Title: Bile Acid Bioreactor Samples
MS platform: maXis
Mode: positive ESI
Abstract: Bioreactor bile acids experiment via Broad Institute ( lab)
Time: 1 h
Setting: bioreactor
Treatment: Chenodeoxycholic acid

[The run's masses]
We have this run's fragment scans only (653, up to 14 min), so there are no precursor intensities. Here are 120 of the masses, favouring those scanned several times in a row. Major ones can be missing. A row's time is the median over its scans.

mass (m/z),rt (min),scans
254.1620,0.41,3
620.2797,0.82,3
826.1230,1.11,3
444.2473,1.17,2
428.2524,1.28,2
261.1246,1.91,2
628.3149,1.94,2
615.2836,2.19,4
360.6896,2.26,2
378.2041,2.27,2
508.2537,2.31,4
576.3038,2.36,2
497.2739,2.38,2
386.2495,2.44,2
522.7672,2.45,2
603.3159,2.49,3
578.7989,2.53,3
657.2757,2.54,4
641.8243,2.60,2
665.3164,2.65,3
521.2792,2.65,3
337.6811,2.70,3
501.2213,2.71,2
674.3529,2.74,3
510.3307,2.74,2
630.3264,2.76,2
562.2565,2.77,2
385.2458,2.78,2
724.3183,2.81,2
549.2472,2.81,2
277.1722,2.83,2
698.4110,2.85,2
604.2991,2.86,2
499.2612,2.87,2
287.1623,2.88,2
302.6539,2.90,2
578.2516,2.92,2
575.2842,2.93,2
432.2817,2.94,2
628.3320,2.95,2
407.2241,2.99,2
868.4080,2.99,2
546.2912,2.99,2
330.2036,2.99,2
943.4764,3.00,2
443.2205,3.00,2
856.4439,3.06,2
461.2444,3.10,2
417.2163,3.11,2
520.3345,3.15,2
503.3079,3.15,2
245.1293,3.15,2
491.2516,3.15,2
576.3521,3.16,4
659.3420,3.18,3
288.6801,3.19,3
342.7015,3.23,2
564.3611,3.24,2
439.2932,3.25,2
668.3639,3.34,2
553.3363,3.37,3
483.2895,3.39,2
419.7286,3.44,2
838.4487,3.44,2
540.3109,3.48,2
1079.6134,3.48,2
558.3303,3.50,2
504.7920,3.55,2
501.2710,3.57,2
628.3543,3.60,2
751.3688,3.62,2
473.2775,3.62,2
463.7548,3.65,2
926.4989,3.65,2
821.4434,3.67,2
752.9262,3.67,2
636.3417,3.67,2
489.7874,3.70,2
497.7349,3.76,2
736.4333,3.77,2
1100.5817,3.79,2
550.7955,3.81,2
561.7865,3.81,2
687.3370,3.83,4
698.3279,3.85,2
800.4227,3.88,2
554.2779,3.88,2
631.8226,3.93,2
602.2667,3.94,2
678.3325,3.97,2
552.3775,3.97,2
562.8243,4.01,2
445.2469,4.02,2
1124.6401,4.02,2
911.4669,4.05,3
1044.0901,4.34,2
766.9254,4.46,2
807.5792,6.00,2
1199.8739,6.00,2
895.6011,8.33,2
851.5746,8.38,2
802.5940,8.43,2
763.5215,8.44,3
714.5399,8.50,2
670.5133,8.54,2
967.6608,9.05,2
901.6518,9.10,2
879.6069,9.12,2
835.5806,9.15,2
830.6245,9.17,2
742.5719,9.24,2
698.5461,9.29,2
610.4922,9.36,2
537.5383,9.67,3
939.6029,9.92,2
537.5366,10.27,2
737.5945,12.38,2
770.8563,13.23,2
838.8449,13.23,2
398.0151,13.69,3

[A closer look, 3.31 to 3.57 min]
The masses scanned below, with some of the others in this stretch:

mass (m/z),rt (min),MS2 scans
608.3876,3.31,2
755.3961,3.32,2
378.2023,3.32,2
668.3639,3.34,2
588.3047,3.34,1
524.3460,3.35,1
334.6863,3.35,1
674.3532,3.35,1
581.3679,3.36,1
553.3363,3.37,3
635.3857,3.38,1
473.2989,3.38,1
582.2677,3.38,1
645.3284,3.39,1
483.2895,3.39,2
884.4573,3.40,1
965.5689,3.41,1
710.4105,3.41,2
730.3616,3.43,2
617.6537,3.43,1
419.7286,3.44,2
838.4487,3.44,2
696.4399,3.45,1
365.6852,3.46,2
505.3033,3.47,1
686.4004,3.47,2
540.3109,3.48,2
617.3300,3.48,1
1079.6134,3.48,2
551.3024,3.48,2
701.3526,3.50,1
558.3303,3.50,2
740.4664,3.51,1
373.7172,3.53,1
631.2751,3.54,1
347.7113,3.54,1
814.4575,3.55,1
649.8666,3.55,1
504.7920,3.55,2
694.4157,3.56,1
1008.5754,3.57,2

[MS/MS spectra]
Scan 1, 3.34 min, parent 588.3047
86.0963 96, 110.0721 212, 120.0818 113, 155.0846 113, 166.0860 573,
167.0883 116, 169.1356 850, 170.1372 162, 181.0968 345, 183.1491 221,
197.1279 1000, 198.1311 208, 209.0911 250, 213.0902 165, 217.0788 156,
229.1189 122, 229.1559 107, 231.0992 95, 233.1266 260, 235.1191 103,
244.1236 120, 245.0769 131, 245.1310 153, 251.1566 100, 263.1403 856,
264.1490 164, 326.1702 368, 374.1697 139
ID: [M+H]+ of C29H41N5O8; a weak lead is CC(C)C(NC(=O)C1CCCN1)C(=O)NC(CCC(=O)O)C(=O)N1CCCC1C(=O)NC(Cc1ccccc1)C(=O)O or something close to it.
Peak formulas, by exact mass:
- m/z 264.1490 C17H18N3+
- m/z 251.1566 C17H19N2+
- m/z 245.0769 C9H13N2O6+
- m/z 244.1236 C5H18N5O6+
- m/z 229.1189 C10H17N2O4+
- m/z 213.0902 C14H13O2+
- m/z 209.0911 C10H13N2O3+
- m/z 197.1279 C10H17N2O2+
- m/z 183.1491 C10H19N2O+
- m/z 181.0968 C9H13N2O2+
- m/z 166.0860 C9H12NO2+
- m/z 155.0846 C12H11+
- m/z 120.0818 C8H10N+
- m/z 110.0721 C5H8N3+
- m/z 86.0963 C5H12N+
Chance of each structure for C29H41N5O8 [M+H]+:
- CC(C)C(NC(=O)C1CCCN1)C(=O)NC(CCC(=O)O)C(=O)N1CCCC1C(=O)NC(Cc1ccccc1)C(=O)O 38%
- CC(C)C(N)C(=O)N1CCCC1C(=O)NC(CCC(=O)O)C(=O)N1CCCC1C(=O)NC(Cc1ccccc1)C(=O)O (in silico) 4%
- not listed 58%

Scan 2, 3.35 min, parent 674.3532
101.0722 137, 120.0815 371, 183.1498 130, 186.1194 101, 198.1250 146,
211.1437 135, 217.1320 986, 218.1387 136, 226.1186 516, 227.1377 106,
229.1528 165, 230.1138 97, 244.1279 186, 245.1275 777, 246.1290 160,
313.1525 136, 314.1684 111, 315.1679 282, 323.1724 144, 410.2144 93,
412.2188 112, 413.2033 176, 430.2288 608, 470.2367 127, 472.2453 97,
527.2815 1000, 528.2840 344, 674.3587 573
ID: Likely CC(C)C(NC(=O)C(CO)NC(=O)C(CCC(N)=O)NC(=O)C1CCCN1C(=O)C1CCCN1C(=O)C(N)Cc1ccccc1)C(=O)O or a close isomer (C32H47N7O9, [M+H]+). Class: Polypeptides.
Peak formulas, by exact mass:
- m/z 245.1275 C14H17N2O2+
- m/z 229.1528 C11H21N2O3+
- m/z 227.1377 C11H19N2O3+
- m/z 226.1186 C10H16N3O3+
- m/z 211.1437 C11H19N2O2+
- m/z 183.1498 C10H19N2O+
- m/z 120.0815 C8H10N+
- m/z 101.0722 C4H9N2O+

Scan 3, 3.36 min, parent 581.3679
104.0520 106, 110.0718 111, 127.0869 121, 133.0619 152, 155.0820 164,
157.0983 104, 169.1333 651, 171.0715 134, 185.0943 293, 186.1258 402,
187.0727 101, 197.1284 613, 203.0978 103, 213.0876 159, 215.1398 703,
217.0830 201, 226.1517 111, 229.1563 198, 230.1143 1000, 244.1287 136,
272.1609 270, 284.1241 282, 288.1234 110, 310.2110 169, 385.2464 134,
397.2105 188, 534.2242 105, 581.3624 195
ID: [M+H]+ of C28H48N6O7; a weak lead is CC(C)CC(NC(=O)C(NC(=O)C1CCCN1)C(C)C)C(=O)NCC(=O)N1CCCC1C(=O)NC(C(=O)O)C(C)C or something close to it.
Peak formulas, by exact mass:
- m/z 581.3624 C28H49N6O7+ (precursor)
- m/z 397.2105 C18H29N4O6+ loss of C10H20N2O
- m/z 284.1241 C12H18N3O5+
- m/z 272.1609 C12H22N3O4+
- m/z 244.1287 C10H18N3O4+
- m/z 230.1143 C9H16N3O4+
- m/z 226.1517 C6H20N5O4+
- m/z 215.1398 C10H19N2O3+
- m/z 197.1284 C10H17N2O2+
- m/z 169.1333 C9H17N2O+
- m/z 157.0983 C7H13N2O2+
- m/z 155.0820 C7H11N2O2+
- m/z 133.0619 C4H9N2O3+
- m/z 127.0869 C6H11N2O+
- m/z 110.0718 C5H8N3+
Chance of each structure for C28H48N6O7 [M+H]+:
- CC(C)CC(NC(=O)C(NC(=O)C1CCCN1)C(C)C)C(=O)NCC(=O)N1CCCC1C(=O)NC(C(=O)O)C(C)C 41%
- not listed 59%

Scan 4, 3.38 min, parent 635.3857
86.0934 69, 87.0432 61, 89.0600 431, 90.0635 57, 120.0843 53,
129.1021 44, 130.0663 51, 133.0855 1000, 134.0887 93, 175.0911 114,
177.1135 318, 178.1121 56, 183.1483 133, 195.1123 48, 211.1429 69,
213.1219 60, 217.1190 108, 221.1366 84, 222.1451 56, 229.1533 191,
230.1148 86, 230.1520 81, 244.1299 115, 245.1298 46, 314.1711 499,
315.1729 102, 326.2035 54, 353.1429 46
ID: [M+H]+ of C28H58O15, probably HO-PEG14-OH, OCCOCCOCCOCCOCCOCCOCCOCCOCCOCCOCCOCCOCCOCCO. Class: Organooxygen compounds.
Peak formulas, by exact mass:
- m/z 245.1298 C19H17+
- m/z 221.1366 C10H21O5+ (piece *CCOCCOCCOCCOCCO)
- m/z 177.1135 C8H17O4+ (piece *CCOCCOCCOCCO)
- m/z 133.0855 C6H13O3+ (piece *CCOCCOCCO)
- m/z 89.0600 C4H9O2+ (piece *CCOCCO)
- m/z 87.0432 C4H7O2+
Chance of each structure for C28H58O15 [M+H]+:
- HO-PEG14-OH, OCCOCCOCCOCCOCCOCCOCCOCCOCCOCCOCCOCCOCCOCCO 83%
- not listed 17%

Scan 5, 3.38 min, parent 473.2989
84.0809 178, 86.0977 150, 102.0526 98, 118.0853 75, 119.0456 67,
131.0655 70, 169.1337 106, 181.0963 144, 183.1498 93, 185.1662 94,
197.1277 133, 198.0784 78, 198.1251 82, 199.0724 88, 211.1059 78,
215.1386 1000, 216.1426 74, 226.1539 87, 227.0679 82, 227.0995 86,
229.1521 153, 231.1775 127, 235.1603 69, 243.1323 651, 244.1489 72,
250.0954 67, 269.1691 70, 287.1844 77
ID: Ion C22H41N4O7+, likely [M+H]+ of C22H40N4O7; structure open. This scan alone may not settle the call.
Peak formulas, by exact mass:
- m/z 287.1844 C15H27O5+ loss of C7H14N4O2
- m/z 269.1691 C10H25N2O6+
- m/z 250.0954 C15H12N3O+
- m/z 229.1521 C11H21N2O3+
- m/z 227.0995 C5H15N4O6+
- m/z 226.1539 C11H20N3O2+
- m/z 215.1386 C10H19N2O3+
- m/z 199.0724 C8H11N2O4+
- m/z 197.1277 C10H17N2O2+
- m/z 185.1662 C10H21N2O+
- m/z 183.1498 C10H19N2O+
- m/z 181.0963 C9H13N2O2+
- m/z 169.1337 C9H17N2O+
- m/z 119.0456 C3H7N2O3+
- m/z 118.0853 C5H12NO2+
- m/z 86.0977 C5H12N+
- m/z 84.0809 C5H10N+

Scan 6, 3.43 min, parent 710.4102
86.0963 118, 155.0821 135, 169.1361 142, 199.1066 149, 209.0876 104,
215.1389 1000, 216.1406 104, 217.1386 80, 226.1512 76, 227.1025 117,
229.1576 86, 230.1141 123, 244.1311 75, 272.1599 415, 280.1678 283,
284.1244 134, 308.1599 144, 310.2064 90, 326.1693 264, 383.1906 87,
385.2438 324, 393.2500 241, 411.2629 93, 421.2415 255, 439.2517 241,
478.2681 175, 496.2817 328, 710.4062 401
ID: [M+H]+ of C33H55N7O10; a weak lead is CC(C)CC(NC(=O)C(NC(=O)C1CCCN1C(=O)C(N)CCC(=O)O)C(C)C)C(=O)NCC(=O)N1CCCC1C(=O)NC(C(=O)O)C(C)C or something close to it. Class: Polypeptides.
Peak formulas, by exact mass:
- m/z 710.4062 C33H56N7O10+ (precursor)
- m/z 310.2064 C11H28N5O5+
- m/z 229.1576 C16H21O+
- m/z 226.1512 C6H20N5O4+
- m/z 217.1386 C7H17N6O2+
- m/z 215.1389 C10H19N2O3+
- m/z 209.0876 C5H13N4O5+
- m/z 199.1066 C9H15N2O3+
- m/z 155.0821 C7H11N2O2+
- m/z 86.0963 C5H12N+

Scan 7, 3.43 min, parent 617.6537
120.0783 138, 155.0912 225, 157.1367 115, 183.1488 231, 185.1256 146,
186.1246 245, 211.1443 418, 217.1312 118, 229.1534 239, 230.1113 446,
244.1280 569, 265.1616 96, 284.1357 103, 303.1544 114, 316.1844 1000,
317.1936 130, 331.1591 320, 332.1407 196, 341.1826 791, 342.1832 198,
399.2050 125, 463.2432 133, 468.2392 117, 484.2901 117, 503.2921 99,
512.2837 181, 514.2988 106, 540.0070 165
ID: No formula scored well. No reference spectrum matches.

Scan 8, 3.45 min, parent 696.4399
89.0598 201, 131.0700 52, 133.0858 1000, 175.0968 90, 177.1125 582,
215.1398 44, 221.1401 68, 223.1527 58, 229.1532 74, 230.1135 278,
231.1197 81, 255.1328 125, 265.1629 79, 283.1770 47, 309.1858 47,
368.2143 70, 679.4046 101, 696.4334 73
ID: [M+NH4]+ of C30H62O16, probably HO-PEG15-OH, OCCOCCOCCOCCOCCOCCOCCOCCOCCOCCOCCOCCOCCOCCOCCO. Class: Organooxygen compounds.
Peak formulas, by exact mass:
- m/z 696.4334 C30H66NO16+ (precursor)
- m/z 679.4046 C30H63O16+ loss of NH3
- m/z 309.1858 C21H25O2+
- m/z 283.1770 C12H27O7+ (piece *OCCOCCOCCOCCOCCOCCO)
- m/z 265.1629 C12H25O6+ (piece *CCOCCOCCOCCOCCOCCO)
- m/z 223.1527 C10H23O5+ (piece *CCOCCOCCOCCOCCO)
- m/z 221.1401 C10H21O5+ (piece *CCOCCOCCOCCOCCO)
- m/z 177.1125 C8H17O4+ (piece *CCOCCOCCOCCO)
- m/z 175.0968 C8H15O4+
- m/z 133.0858 C6H13O3+ (piece *CCOCCOCCO)
- m/z 131.0700 C6H11O3+
- m/z 89.0598 C4H9O2+ (piece *CCOCCO)
Chance of each structure for C30H62O16 [M+NH4]+:
- HO-PEG15-OH, OCCOCCOCCOCCOCCOCCOCCOCCOCCOCCOCCOCCOCCOCCOCCO 71%
- not listed 29%

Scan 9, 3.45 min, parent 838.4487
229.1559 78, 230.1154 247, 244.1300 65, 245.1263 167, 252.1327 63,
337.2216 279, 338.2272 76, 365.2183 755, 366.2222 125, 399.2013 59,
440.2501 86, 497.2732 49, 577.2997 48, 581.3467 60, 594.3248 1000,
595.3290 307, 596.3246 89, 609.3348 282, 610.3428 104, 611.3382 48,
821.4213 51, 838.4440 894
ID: [M+H]+ of C41H59N9O10; a weak lead is CCC(C)C(NC(=O)C1CCCN1C(=O)CNC(=O)C1CCCN1C(=O)C(Cc1ccccc1)NC(=O)C1CCCN1)C(=O)N1CCCC1C(=O)NC(CC(N)=O)C(=O)O or something close to it. Class: Peptidomimetics.
Peak formulas, by exact mass:
- m/z 838.4440 C41H60N9O10+ (precursor)
- m/z 821.4213 C41H57N8O10+ loss of NH3

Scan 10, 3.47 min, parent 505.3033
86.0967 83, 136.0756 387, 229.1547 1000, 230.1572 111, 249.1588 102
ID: [M+H]+ of C26H40N4O6; a weak lead is CCC(C)C(NC(=O)C1CCCN1C(=O)C(NC(=O)C(N)Cc1ccc(O)cc1)C(C)CC)C(=O)O or something close to it.
Peak formulas, by exact mass:
- m/z 249.1588 C14H21N2O2+
- m/z 229.1547 C11H21N2O3+
- m/z 136.0756 C8H10NO+
- m/z 86.0967 C5H12N+
Chance of each structure for C26H40N4O6 [M+H]+:
- CCC(C)C(NC(=O)C1CCCN1C(=O)C(NC(=O)C(N)Cc1ccc(O)cc1)C(C)CC)C(=O)O 38%
- CCC(C)C(NC(=O)C1CCCN1C(=O)C(CC(C)C)NC(=O)C(N)Cc1ccc(O)cc1)C(=O)O (in silico) 3%
- CCC(C)C(NC(=O)C(N)Cc1ccc(O)cc1)C(=O)N1CCCC1C(=O)NC(CC(C)C)C(=O)O (in silico) 3%
- not listed 56%

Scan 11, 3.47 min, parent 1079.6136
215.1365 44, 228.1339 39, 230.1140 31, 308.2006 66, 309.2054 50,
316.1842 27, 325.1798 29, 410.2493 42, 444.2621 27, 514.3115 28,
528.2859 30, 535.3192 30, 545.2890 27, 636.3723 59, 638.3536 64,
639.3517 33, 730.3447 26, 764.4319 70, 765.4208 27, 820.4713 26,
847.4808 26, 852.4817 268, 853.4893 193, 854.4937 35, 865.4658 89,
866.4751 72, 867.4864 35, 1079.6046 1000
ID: Tentative composition C49H83N12O15+.

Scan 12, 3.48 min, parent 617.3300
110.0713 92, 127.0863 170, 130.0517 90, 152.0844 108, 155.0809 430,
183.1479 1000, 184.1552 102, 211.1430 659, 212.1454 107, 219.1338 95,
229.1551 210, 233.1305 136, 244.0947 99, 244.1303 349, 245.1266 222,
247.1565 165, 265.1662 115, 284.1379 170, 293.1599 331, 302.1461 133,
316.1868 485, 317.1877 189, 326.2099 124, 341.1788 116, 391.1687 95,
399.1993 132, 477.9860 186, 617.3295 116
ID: Tentative composition C30H45N6O8+.
Peak formulas, by exact mass:
- m/z 617.3295 C30H45N6O8+ (precursor)
- m/z 316.1868 C14H26N3O5+
- m/z 302.1461 C11H20N5O5+
- m/z 229.1551 C11H21N2O3+
- m/z 211.1430 C11H19N2O2+
- m/z 184.1552 C8H18N5+
- m/z 183.1479 C10H19N2O+
- m/z 155.0809 C7H11N2O2+
- m/z 127.0863 C6H11N2O+
- m/z 110.0713 C5H8N3+

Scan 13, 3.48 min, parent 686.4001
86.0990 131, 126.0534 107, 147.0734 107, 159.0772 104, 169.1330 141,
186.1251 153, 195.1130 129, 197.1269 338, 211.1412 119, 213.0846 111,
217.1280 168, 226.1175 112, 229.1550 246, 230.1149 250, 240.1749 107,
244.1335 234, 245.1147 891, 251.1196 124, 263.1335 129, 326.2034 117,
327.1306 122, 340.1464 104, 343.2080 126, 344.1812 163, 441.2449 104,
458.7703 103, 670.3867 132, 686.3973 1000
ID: [M+H]+ of C33H51N9O7; a weak lead is CCC(C)C(NC(=O)C1CCCN1C(=O)C(Cc1ccccc1)NC(=O)C1CCCN1C(=O)CNC(=O)C(N)CCCNC(=N)N)C(=O)O or something close to it. Class: Polypeptides. This scan alone may not settle the call.
Peak formulas, by exact mass:
- m/z 686.3973 C33H52N9O7+ (precursor)
- m/z 240.1749 C17H22N+
- m/z 229.1550 C11H21N2O3+
- m/z 195.1130 C10H15N2O2+
- m/z 169.1330 C9H17N2O+
- m/z 159.0772 C6H11N2O3+

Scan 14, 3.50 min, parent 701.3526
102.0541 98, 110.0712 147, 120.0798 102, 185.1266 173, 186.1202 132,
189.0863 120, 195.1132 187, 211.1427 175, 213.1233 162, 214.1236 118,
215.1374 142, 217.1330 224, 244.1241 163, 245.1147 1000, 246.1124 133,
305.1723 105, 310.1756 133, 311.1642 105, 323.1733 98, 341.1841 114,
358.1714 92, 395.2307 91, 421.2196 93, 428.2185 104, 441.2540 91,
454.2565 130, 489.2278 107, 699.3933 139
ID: Tentative composition C34H49N6O10+. This scan alone may not settle the call.
Peak formulas, by exact mass:
- m/z 246.1124 C14H16NO3+
- m/z 244.1241 C5H18N5O6+
- m/z 217.1330 C13H17N2O+
- m/z 214.1236 C14H16NO+
- m/z 213.1233 C10H17N2O3+
- m/z 211.1427 C11H19N2O2+
- m/z 195.1132 C10H15N2O2+
- m/z 120.0798 C8H10N+
- m/z 110.0712 C5H8N3+
- m/z 102.0541 C4H8NO2+

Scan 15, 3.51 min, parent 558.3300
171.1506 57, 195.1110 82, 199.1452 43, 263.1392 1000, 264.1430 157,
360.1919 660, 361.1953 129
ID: Likely CC(C)C(N)C(=O)NC(C(=O)N1CCCC1C(=O)N1CCCC1C(=O)NC(Cc1ccccc1)C(=O)O)C(C)C or a close isomer (C29H43N5O6, [M+H]+). Class: Polypeptides.
Peak formulas, by exact mass:
- m/z 263.1392 C14H19N2O3+
- m/z 199.1452 C10H19N2O2+
- m/z 171.1506 C9H19N2O+

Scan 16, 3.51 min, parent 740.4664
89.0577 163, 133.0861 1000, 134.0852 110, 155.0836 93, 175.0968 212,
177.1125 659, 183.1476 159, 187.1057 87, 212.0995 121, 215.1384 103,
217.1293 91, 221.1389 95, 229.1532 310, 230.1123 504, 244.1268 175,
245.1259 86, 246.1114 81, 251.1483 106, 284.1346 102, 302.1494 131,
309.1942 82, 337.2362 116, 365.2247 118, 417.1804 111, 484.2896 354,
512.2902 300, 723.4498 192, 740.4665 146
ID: Tentatively HO-PEG16-OH, OCCOCCOCCOCCOCCOCCOCCOCCOCCOCCOCCOCCOCCOCCOCCOCCO (C32H66O17, [M+NH4]+).
Peak formulas, by exact mass:
- m/z 740.4665 C32H70NO17+ (precursor)
- m/z 365.2247 C28H29+
- m/z 337.2362 C20H33O4+
- m/z 284.1346 C10H22NO8+
- m/z 251.1483 C11H23O6+
- m/z 246.1114 C14H16NO3+
- m/z 221.1389 C10H21O5+
- m/z 177.1125 C8H17O4+
- m/z 175.0968 C8H15O4+
- m/z 155.0836 C12H11+
- m/z 133.0861 C6H13O3+
Chance of each structure for C32H66O17 [M+NH4]+:
- HO-PEG16-OH, OCCOCCOCCOCCOCCOCCOCCOCCOCCOCCOCCOCCOCCOCCOCCOCCO 61%
- not listed 39%

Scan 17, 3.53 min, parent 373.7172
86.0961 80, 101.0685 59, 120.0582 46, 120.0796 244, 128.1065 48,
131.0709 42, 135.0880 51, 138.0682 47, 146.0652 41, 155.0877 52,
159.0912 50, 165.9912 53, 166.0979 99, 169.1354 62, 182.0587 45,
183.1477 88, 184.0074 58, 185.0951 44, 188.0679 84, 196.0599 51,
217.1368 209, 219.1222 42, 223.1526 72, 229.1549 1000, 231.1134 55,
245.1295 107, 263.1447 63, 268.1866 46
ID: By mass alone: 169.1354 C9H17N2O+, 86.0961 C5H12N+. No formula scored well. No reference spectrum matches.

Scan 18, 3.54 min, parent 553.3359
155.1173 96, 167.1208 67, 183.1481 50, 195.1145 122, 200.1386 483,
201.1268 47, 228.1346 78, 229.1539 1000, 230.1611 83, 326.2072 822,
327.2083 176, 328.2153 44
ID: Ion C26H45N6O7+, likely [M+H]+ of C26H44N6O7; structure open. This scan alone may not settle the call.
Peak formulas, by exact mass:
- m/z 230.1611 C9H20N5O2+
- m/z 229.1539 C11H21N2O3+
- m/z 228.1346 C10H18N3O3+
- m/z 201.1268 C14H17O+
- m/z 200.1386 C9H18N3O2+
- m/z 183.1481 C10H19N2O+
- m/z 155.1173 C8H15N2O+
Chance of each structure for C26H44N6O7 [M+H]+:
- CCC(C)C(NC(=O)C(N)CC(N)=O)C(=O)N1CCCC1C(=O)N1CCCC1C(=O)NC(CC(C)C)C(=O)O 25%
- CCC(C)C(NC(=O)C1CCCN1C(=O)C1CCCN1C(=O)C(NC(=O)C(N)CC(N)=O)C(C)CC)C(=O)O (in silico) 7%
- not listed 68%

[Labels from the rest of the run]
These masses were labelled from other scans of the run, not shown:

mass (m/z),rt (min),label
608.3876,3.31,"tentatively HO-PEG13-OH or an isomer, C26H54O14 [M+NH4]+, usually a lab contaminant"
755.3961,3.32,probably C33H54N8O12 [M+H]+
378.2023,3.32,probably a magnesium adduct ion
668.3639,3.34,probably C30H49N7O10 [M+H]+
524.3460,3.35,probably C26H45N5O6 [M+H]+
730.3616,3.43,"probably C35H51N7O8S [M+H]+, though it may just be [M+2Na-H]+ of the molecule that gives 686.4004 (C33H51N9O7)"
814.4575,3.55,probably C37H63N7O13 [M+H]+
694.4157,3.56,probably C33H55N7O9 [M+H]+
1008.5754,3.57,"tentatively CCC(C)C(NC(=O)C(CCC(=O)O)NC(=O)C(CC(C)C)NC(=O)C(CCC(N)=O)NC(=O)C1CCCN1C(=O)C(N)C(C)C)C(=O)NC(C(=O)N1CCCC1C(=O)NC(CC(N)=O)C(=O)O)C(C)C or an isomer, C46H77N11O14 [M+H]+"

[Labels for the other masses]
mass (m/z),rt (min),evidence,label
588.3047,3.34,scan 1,"tentatively CC(C)C(NC(=O)C1CCCN1)C(=O)NC(CCC(=O)O)C(=O)N1CCCC1C(=O)NC(Cc1ccccc1)C(=O)O or an isomer, C29H41N5O8 [M+H]+"
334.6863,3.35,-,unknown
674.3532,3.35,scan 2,"likely CC(C)C(NC(=O)C(CO)NC(=O)C(CCC(N)=O)NC(=O)C1CCCN1C(=O)C1CCCN1C(=O)C(N)Cc1ccccc1)C(=O)O or an isomer, C32H47N7O9 [M+H]+"
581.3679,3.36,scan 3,"tentatively CC(C)CC(NC(=O)C(NC(=O)C1CCCN1)C(C)C)C(=O)NCC(=O)N1CCCC1C(=O)NC(C(=O)O)C(C)C or an isomer, C28H48N6O7 [M+H]+"
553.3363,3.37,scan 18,probably C26H44N6O7 [M+H]+
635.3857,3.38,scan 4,"likely HO-PEG14-OH, C28H58O15 [M+H]+, usually a lab contaminant"
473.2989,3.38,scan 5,probably C22H40N4O7 [M+H]+
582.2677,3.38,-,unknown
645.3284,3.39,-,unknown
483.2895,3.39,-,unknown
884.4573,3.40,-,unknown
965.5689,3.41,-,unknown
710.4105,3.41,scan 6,"tentatively CC(C)CC(NC(=O)C(NC(=O)C1CCCN1C(=O)C(N)CCC(=O)O)C(C)C)C(=O)NCC(=O)N1CCCC1C(=O)NC(C(=O)O)C(C)C or an isomer, C33H55N7O10 [M+H]+"
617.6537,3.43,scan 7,unknown
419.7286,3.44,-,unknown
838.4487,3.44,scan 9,"tentatively CCC(C)C(NC(=O)C1CCCN1C(=O)CNC(=O)C1CCCN1C(=O)C(Cc1ccccc1)NC(=O)C1CCCN1)C(=O)N1CCCC1C(=O)NC(CC(N)=O)C(=O)O or an isomer, C41H59N9O10 [M+H]+"
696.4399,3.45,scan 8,"likely HO-PEG15-OH, C30H62O16 [M+NH4]+, usually a lab contaminant"
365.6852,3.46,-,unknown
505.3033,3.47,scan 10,"tentatively CCC(C)C(NC(=O)C1CCCN1C(=O)C(NC(=O)C(N)Cc1ccc(O)cc1)C(C)CC)C(=O)O or an isomer, C26H40N4O6 [M+H]+"
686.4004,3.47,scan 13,"tentatively CCC(C)C(NC(=O)C1CCCN1C(=O)C(Cc1ccccc1)NC(=O)C1CCCN1C(=O)CNC(=O)C(N)CCCNC(=N)N)C(=O)O or an isomer, C33H51N9O7 [M+H]+"
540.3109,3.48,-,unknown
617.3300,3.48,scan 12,tentatively C30H45N6O8+
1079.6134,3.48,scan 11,tentatively C49H83N12O15+
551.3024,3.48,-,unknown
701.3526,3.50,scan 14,tentatively C34H49N6O10+
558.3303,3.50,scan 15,"likely CC(C)C(N)C(=O)NC(C(=O)N1CCCC1C(=O)N1CCCC1C(=O)NC(Cc1ccccc1)C(=O)O)C(C)C or an isomer, C29H43N5O6 [M+H]+"
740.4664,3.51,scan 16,"tentatively HO-PEG16-OH, C32H66O17 [M+NH4]+, usually a lab contaminant"
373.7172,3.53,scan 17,unknown
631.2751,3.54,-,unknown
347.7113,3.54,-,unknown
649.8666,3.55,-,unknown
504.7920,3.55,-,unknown